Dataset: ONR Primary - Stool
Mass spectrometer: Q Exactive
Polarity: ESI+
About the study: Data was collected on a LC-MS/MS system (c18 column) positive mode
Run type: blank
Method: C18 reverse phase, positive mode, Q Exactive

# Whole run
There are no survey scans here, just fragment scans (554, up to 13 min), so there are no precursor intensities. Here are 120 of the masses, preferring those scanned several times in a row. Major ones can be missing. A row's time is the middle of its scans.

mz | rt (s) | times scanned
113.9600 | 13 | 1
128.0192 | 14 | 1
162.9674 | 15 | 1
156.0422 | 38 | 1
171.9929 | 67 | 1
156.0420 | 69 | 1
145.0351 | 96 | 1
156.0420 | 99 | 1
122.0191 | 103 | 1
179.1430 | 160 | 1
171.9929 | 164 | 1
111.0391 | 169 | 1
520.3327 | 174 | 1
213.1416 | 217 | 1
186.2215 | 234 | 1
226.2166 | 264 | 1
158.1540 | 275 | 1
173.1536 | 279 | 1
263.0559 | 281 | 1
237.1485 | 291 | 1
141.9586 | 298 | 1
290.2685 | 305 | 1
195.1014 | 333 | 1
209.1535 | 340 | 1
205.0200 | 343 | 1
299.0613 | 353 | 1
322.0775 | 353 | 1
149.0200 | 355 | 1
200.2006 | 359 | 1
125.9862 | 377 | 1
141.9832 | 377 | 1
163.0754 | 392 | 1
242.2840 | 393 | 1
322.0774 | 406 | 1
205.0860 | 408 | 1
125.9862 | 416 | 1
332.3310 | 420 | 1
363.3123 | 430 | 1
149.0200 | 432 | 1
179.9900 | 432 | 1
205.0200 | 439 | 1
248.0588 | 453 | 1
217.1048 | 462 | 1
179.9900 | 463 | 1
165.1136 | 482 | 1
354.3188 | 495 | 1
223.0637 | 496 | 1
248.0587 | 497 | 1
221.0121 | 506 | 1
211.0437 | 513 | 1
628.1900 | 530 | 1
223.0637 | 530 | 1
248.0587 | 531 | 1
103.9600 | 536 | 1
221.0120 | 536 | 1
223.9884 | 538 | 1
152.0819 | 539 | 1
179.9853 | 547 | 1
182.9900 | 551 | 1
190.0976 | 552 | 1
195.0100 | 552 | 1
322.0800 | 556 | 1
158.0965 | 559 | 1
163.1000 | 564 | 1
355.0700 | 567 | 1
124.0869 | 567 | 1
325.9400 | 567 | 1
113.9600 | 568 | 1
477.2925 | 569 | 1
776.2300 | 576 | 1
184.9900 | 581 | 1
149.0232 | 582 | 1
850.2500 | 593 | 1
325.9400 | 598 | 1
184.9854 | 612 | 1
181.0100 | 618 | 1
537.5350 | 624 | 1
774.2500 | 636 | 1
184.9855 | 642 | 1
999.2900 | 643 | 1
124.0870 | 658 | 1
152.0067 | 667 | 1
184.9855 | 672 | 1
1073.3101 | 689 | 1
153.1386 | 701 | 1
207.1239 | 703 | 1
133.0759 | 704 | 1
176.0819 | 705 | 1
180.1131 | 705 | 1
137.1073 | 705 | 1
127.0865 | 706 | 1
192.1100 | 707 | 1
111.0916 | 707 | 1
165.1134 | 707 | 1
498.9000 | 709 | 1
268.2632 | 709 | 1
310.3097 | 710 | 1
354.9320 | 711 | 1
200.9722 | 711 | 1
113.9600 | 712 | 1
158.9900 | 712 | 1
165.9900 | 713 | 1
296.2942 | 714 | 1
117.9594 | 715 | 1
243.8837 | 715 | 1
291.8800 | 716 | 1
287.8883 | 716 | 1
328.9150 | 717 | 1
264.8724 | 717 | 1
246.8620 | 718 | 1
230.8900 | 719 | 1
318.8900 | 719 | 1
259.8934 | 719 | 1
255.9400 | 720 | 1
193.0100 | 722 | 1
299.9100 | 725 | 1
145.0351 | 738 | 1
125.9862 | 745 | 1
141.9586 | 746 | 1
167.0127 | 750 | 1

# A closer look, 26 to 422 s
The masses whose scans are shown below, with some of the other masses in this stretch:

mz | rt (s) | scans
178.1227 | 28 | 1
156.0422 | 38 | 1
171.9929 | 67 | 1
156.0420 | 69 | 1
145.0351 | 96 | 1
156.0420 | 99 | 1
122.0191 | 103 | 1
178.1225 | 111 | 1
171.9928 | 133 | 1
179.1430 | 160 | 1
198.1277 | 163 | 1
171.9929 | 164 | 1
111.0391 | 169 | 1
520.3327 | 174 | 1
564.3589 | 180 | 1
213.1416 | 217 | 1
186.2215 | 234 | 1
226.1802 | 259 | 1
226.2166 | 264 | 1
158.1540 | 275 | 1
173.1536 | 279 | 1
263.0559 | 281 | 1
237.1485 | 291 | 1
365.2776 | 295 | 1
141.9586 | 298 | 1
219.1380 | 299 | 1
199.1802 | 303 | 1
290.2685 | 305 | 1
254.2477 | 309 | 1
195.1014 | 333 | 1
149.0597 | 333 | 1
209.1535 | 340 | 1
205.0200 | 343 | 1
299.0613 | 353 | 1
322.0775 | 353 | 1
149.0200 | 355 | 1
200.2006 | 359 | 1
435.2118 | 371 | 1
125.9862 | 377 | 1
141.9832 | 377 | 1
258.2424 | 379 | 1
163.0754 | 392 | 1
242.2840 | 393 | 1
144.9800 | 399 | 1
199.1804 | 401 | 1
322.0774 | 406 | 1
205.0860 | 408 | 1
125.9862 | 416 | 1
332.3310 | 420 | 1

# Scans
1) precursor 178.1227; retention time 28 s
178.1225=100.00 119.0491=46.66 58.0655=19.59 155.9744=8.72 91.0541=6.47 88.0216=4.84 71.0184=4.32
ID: Composition C11H16NO+; not identified further. Confidence 1.00.
Assigned peaks: 58.0655 C3H8N+ | 91.0541 C7H7+ | 119.0491 C8H7O+ | 178.1225 precursor
Ranked candidates for C11H16NO [M]+: (3-formylphenyl)methyl-trimethylazanium, C[N+](C)(C)Cc1cccc(C=O)c1, p=18% | (2-formylphenyl)methyl-trimethylazanium, C[N+](C)(C)Cc1ccccc1C=O, p=18% | trimethyl(phenacyl)azanium, C[N+](C)(C)CC(=O)c1ccccc1, p=16% | (4-formylphenyl)methyl-trimethylazanium, C[N+](C)(C)Cc1ccc(C=O)cc1, p=4% | other, p=44%

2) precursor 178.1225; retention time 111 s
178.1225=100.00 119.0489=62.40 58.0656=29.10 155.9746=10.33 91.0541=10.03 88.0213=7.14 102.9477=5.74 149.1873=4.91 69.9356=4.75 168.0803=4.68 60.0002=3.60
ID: Composition C11H16NO+; not identified further. Confidence 1.00.
Assigned peaks: 58.0656 C3H8N+ | 91.0541 C7H7+ | 119.0489 C8H7O+ | 178.1225 precursor
Ranked candidates for C11H16NO [M]+: (3-formylphenyl)methyl-trimethylazanium, C[N+](C)(C)Cc1cccc(C=O)c1, p=27% | (2-formylphenyl)methyl-trimethylazanium, C[N+](C)(C)Cc1ccccc1C=O, p=27% | trimethyl(phenacyl)azanium, C[N+](C)(C)CC(=O)c1ccccc1, p=16% | (4-formylphenyl)methyl-trimethylazanium, C[N+](C)(C)Cc1ccc(C=O)cc1, p=4% | other, p=26%

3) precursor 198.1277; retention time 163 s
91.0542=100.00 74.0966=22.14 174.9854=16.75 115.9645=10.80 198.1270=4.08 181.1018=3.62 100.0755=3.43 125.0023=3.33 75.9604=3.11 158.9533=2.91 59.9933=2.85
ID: Composition C14H16N+; not identified further. Confidence 1.00. Class: Benzene and substituted derivatives.
Assigned peaks: 91.0542 C7H7+ | 198.1270 precursor

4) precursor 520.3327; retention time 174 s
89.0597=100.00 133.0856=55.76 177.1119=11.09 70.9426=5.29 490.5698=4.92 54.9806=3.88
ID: [M+NH4]+ of C22H46O12: undecaethylene glycol, OCCOCCOCCOCCOCCOCCOCCOCCOCCOCCOCCO. Confidence 0.95.
Assigned peaks: 89.0597 C4H9O2+ from *CCOCCO | 133.0856 C6H13O3+ from *CCOCCOCCO | 177.1119 C8H17O4+ from *CCOCCOCCOCCO
Ranked candidates for C22H46O12 [M+NH4]+: undecaethylene glycol, OCCOCCOCCOCCOCCOCCOCCOCCOCCOCCOCCO, p=95% | other, p=5%

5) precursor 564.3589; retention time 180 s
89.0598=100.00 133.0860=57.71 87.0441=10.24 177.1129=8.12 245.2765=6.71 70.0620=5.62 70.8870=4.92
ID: [M+NH4]+ of C24H50O13: dodecaethylene glycol, OCCOCCOCCOCCOCCOCCOCCOCCOCCOCCOCCOCCO. Confidence 0.96.
Assigned peaks: 87.0441 C4H7O2+ | 89.0598 C4H9O2+ from *CCOCCO | 133.0860 C6H13O3+ from *CCOCCOCCO | 177.1129 C8H17O4+ from *CCOCCOCCOCCO
Ranked candidates for C24H50O13 [M+NH4]+: dodecaethylene glycol, OCCOCCOCCOCCOCCOCCOCCOCCOCCOCCOCCOCCO, p=96% | other, p=4%

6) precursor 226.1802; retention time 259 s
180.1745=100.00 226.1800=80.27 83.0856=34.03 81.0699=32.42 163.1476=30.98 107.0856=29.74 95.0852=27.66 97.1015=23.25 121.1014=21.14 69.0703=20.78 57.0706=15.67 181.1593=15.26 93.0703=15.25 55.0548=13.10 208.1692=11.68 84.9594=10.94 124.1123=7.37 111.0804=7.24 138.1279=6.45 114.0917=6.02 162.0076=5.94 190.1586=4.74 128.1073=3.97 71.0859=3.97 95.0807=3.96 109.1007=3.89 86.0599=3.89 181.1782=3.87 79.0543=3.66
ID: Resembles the [M+H-H2O]+ spectrum of FA 13:1;O2 (m/z 227.1642); the precursor differs by +HN -O. Ion formula C13H24NO2+. Likely change: O replaced by NH (such as acid to amide). Treat the relationship as a lead only.
Assigned peaks: 55.0548 C4H7+ | 57.0706 C4H9+ | 69.0703 C5H9+ | 71.0859 C5H11+ | 79.0543 C6H7+ | 81.0699 C6H9+ | 83.0856 C6H11+ | 93.0703 C7H9+ | 95.0852 C7H11+ | 97.1015 C7H13+ | 107.0856 C8H11+ | 109.1007 C8H13+ | 111.0804 C7H11O+ | 114.0917 C6H12NO+ | 121.1014 C9H13+ | 124.1123 C8H14N+ | 128.1073 C7H14NO+ | 138.1279 C9H16N+ | 163.1476 C12H19+ | 180.1745 C12H22N+ | 181.1593 C12H21O+ | 226.1800 precursor

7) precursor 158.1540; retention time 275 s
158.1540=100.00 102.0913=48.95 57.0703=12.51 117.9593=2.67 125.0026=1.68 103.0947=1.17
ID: Likely formula C9H19NO ([M+H]+, ion C9H20NO+). Confidence 0.98.
Assigned peaks: 57.0703 C4H9+ | 102.0913 C5H12NO+ | 158.1540 precursor

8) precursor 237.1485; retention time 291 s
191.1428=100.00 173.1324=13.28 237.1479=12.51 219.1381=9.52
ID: Composition C14H21O3+; not identified further. Confidence 1.00.
Assigned peaks: 173.1324 C13H17+ | 191.1428 C13H19O+ | 219.1381 C14H19O2+ | 237.1479 precursor

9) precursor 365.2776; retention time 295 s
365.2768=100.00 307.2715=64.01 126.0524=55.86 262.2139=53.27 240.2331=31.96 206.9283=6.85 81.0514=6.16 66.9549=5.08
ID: [M+Na]+ of C19H38N2O3: Lauramidopropyl betaine, CCCCCCCCCCCC(=O)NCCC[N+](C)(C)CC(=O)[O-], or an isomer much like it. Confidence 0.94.
Assigned peaks: 126.0524 C4H9NNaO2+ | 240.2331 C15H30NO+ | 262.2139 C15H29NNaO+ | 307.2715 C17H36N2NaO+ | 365.2768 precursor

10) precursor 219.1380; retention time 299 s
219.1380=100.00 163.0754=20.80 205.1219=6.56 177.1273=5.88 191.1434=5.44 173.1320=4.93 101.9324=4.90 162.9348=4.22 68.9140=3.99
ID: Composition C14H19O2+; not identified further. Confidence 0.96.
Assigned peaks: 163.0754 C10H11O2+ | 173.1320 C13H17+ | 177.1273 C12H17O+ | 191.1434 C13H19O+ | 205.1219 C13H17O2+ | 219.1380 precursor
Ranked candidates for C14H18O2 [M+H]+: 3-butyl-3,6-dimethyl-1-benzofuran-2-one, CCCCC1(C)C(=O)Oc2cc(C)ccc21, p=15% | 2-[4-(3-methylbut-2-enyl)phenyl]propanoic acid, CC(C)=CCc1ccc(C(C)C(=O)O)cc1, p=8% | 6-hydroxy-1,1,3,3-tetramethyl-2H-indene-5-carbaldehyde, CC1(C)CC(C)(C)c2cc(C=O)c(O)cc21, p=3% | 2,2,7-trimethyl-5,8-dimethylidene-3,4-dihydrochromen-6-ol, C=c1c(O)c(C)c(=C)c2c1CCC(C)(C)O2, p=3% | other, p=71%

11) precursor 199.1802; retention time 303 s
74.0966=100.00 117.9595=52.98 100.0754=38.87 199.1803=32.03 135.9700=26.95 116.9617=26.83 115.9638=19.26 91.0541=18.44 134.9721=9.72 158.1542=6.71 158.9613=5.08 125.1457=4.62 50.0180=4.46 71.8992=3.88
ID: Likely formula C11H22N2O ([M+H]+, ion C11H23N2O+). Confidence 0.93. Class: Organic carbonic acids and derivatives.
Assigned peaks: 74.0966 C4H12N+ | 91.0541 C7H7+ | 100.0754 C5H10NO+ | 158.1542 C9H20NO+ | 199.1803 precursor
Ranked candidates for C11H22N2O [M+H]+: 3-cyclohexyl-1,1-diethylurea, CCN(CC)C(=O)NC1CCCCC1, p=38% | other, p=62%

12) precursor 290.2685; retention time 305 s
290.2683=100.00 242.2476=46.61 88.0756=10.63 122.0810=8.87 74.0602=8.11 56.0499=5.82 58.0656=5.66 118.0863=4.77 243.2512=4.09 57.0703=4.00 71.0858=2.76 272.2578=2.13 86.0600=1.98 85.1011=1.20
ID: Likely formula C16H35NO3 ([M+H]+, ion C16H36NO3+). Confidence 0.90. Class: Organonitrogen compounds.
Assigned peaks: 56.0499 C3H6N+ | 57.0703 C4H9+ | 58.0656 C3H8N+ | 71.0858 C5H11+ | 74.0602 C3H8NO+ | 86.0600 C4H8NO+ | 88.0756 C4H10NO+ | 118.0863 C5H12NO2+ | 122.0810 C4H12NO3+ | 242.2476 C15H32NO+ | 272.2578 C16H34NO2+ | 290.2683 precursor
Ranked candidates for C16H35NO3 [M+H]+: N,N-bis(2-hydroxyethyl)dodecan-1-amine oxide, CCCCCCCCCCCC[N+]([O-])(CCO)CCO, p=49% | other, p=51%

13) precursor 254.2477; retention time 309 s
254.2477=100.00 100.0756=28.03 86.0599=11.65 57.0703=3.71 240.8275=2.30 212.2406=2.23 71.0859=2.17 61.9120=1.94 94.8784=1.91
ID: Composition C16H32NO+; not identified further. Confidence 0.99.
Assigned peaks: 57.0703 C4H9+ | 71.0859 C5H11+ | 86.0599 C4H8NO+ | 100.0756 C5H10NO+ | 254.2477 precursor

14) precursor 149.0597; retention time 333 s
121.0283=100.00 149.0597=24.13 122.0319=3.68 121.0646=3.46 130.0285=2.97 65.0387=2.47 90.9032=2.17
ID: Composition C9H9O2+; not identified further. Confidence 1.00.
Assigned peaks: 121.0283 C7H5O2+ | 149.0597 precursor

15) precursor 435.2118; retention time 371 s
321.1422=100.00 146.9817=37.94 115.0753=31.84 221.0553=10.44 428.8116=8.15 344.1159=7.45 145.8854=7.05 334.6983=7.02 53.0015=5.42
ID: Likely formula C18H37O8P ([M+Na]+, ion C18H37NaO8P+). Confidence 0.96. Class: Organic phosphoric acids and derivatives.
Assigned peaks: 53.0015 C3HO+ | 115.0753 C6H11O2+ | 146.9817 C2H5NaO4P+ | 221.0553 C6H15NaO5P+ | 321.1422 C12H27NaO6P+
Ranked candidates for C18H37O8P [M+Na]+: bis(2-butoxyethyl) 2-(4-oxobutoxy)ethyl phosphate, CCCCOCCOP(=O)(OCCOCCCC)OCCOCCCC=O, p=11% | CCCCOCCOP(=O)(OCCOCCCC)OCCOC(=O)CCC (in silico), p=8% | CCCCOCCOP(=O)(OCCOCCCC)OCCOC(=O)C(C)C (in silico), p=3% | other, p=78%

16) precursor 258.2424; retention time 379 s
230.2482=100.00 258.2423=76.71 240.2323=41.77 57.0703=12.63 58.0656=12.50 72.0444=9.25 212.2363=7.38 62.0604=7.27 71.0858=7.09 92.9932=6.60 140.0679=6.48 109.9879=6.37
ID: Likely formula C15H31NO2 ([M+H]+, ion C15H32NO2+). Confidence 0.92.
Assigned peaks: 57.0703 C4H9+ | 58.0656 C3H8N+ | 62.0604 C2H8NO+ | 71.0858 C5H11+ | 72.0444 C3H6NO+ | 212.2363 C14H30N+ | 230.2482 C14H32NO+ | 240.2323 C15H30NO+ | 258.2423 precursor
Ranked candidates for C15H31NO2 [M+H]+: CCCCCCCCCCCCN(C=O)CCO (in silico), p=20% | other, p=80%

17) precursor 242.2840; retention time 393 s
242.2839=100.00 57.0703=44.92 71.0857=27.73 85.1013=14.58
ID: Composition C16H36N+; not identified further. Confidence 1.00.
Assigned peaks: 57.0703 C4H9+ | 71.0857 C5H11+ | 85.1013 C6H13+ | 242.2839 precursor

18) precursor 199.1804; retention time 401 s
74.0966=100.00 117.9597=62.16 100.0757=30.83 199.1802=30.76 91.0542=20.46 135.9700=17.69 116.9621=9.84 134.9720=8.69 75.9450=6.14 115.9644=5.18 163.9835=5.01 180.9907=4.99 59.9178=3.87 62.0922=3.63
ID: Likely formula C11H22N2O ([M+H]+, ion C11H23N2O+). Confidence 0.93.
Assigned peaks: 74.0966 C4H12N+ | 91.0542 C7H7+ | 100.0757 C5H10NO+ | 199.1802 precursor
Ranked candidates for C11H22N2O [M+H]+: 3-cyclohexyl-1,1-diethylurea, CCN(CC)C(=O)NC1CCCCC1, p=38% | other, p=62%

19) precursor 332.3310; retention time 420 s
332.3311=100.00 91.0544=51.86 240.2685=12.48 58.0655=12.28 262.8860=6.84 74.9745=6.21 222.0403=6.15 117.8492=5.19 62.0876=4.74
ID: [M]+ of C23H42N: Benzyl-dimethyl-tetradecylammonium, CCCCCCCCCCCCCC[N+](C)(C)Cc1ccccc1, or an isomer much like it. Confidence 0.93.
Assigned peaks: 58.0655 C3H8N+ | 91.0544 C7H7+ | 240.2685 C16H34N+ | 332.3311 precursor

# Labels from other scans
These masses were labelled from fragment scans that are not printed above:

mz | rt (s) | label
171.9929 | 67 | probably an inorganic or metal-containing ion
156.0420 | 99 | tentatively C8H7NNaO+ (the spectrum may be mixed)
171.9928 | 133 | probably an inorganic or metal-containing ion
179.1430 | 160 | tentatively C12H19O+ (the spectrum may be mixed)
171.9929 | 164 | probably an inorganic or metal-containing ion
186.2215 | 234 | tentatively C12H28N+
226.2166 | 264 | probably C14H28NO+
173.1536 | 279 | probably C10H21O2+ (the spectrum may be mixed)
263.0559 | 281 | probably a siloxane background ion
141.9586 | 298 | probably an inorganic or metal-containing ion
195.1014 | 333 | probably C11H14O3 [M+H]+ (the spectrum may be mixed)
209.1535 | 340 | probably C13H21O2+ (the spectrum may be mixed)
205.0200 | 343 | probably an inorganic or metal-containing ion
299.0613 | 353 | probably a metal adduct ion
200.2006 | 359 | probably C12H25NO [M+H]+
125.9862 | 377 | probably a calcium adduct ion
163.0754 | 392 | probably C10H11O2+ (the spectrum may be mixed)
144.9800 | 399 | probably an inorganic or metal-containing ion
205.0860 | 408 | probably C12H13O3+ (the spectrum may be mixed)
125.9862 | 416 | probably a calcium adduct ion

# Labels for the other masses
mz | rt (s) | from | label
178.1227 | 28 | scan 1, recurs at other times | C11H16NO+ (perhaps background, or a peak's tail)
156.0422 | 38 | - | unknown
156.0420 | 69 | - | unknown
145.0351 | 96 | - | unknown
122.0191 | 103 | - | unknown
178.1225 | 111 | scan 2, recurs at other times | C11H16NO+ (perhaps background, or a peak's tail)
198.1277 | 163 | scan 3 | C14H16N+
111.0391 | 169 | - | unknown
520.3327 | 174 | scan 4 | undecaethylene glycol, C22H46O12 [M+NH4]+, usually a lab contaminant
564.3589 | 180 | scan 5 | dodecaethylene glycol, C24H50O13 [M+NH4]+, usually a lab contaminant
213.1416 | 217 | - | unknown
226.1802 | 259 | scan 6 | C13H24NO2+
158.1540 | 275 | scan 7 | probably C9H19NO [M+H]+
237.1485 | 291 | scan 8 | C14H21O3+
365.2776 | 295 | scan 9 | Lauramidopropyl betaine or an isomer, C19H38N2O3 [M+Na]+, usually a lab contaminant
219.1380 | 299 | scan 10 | C14H19O2+
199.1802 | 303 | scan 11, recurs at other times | probably C11H22N2O [M+H]+ (perhaps background, or a peak's tail)
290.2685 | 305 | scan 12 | probably C16H35NO3 [M+H]+
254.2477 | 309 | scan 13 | C16H32NO+
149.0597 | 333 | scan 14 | C9H9O2+
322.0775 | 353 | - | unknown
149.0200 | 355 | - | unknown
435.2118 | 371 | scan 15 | probably C18H37O8P [M+Na]+
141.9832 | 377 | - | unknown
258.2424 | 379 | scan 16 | probably C15H31NO2 [M+H]+
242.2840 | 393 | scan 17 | C16H36N+
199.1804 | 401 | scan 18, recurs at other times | probably C11H22N2O [M+H]+ (perhaps background, or a peak's tail)
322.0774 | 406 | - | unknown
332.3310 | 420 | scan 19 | Benzyl-dimethyl-tetradecylammonium or an isomer, C23H42N [M]+, usually a lab contaminant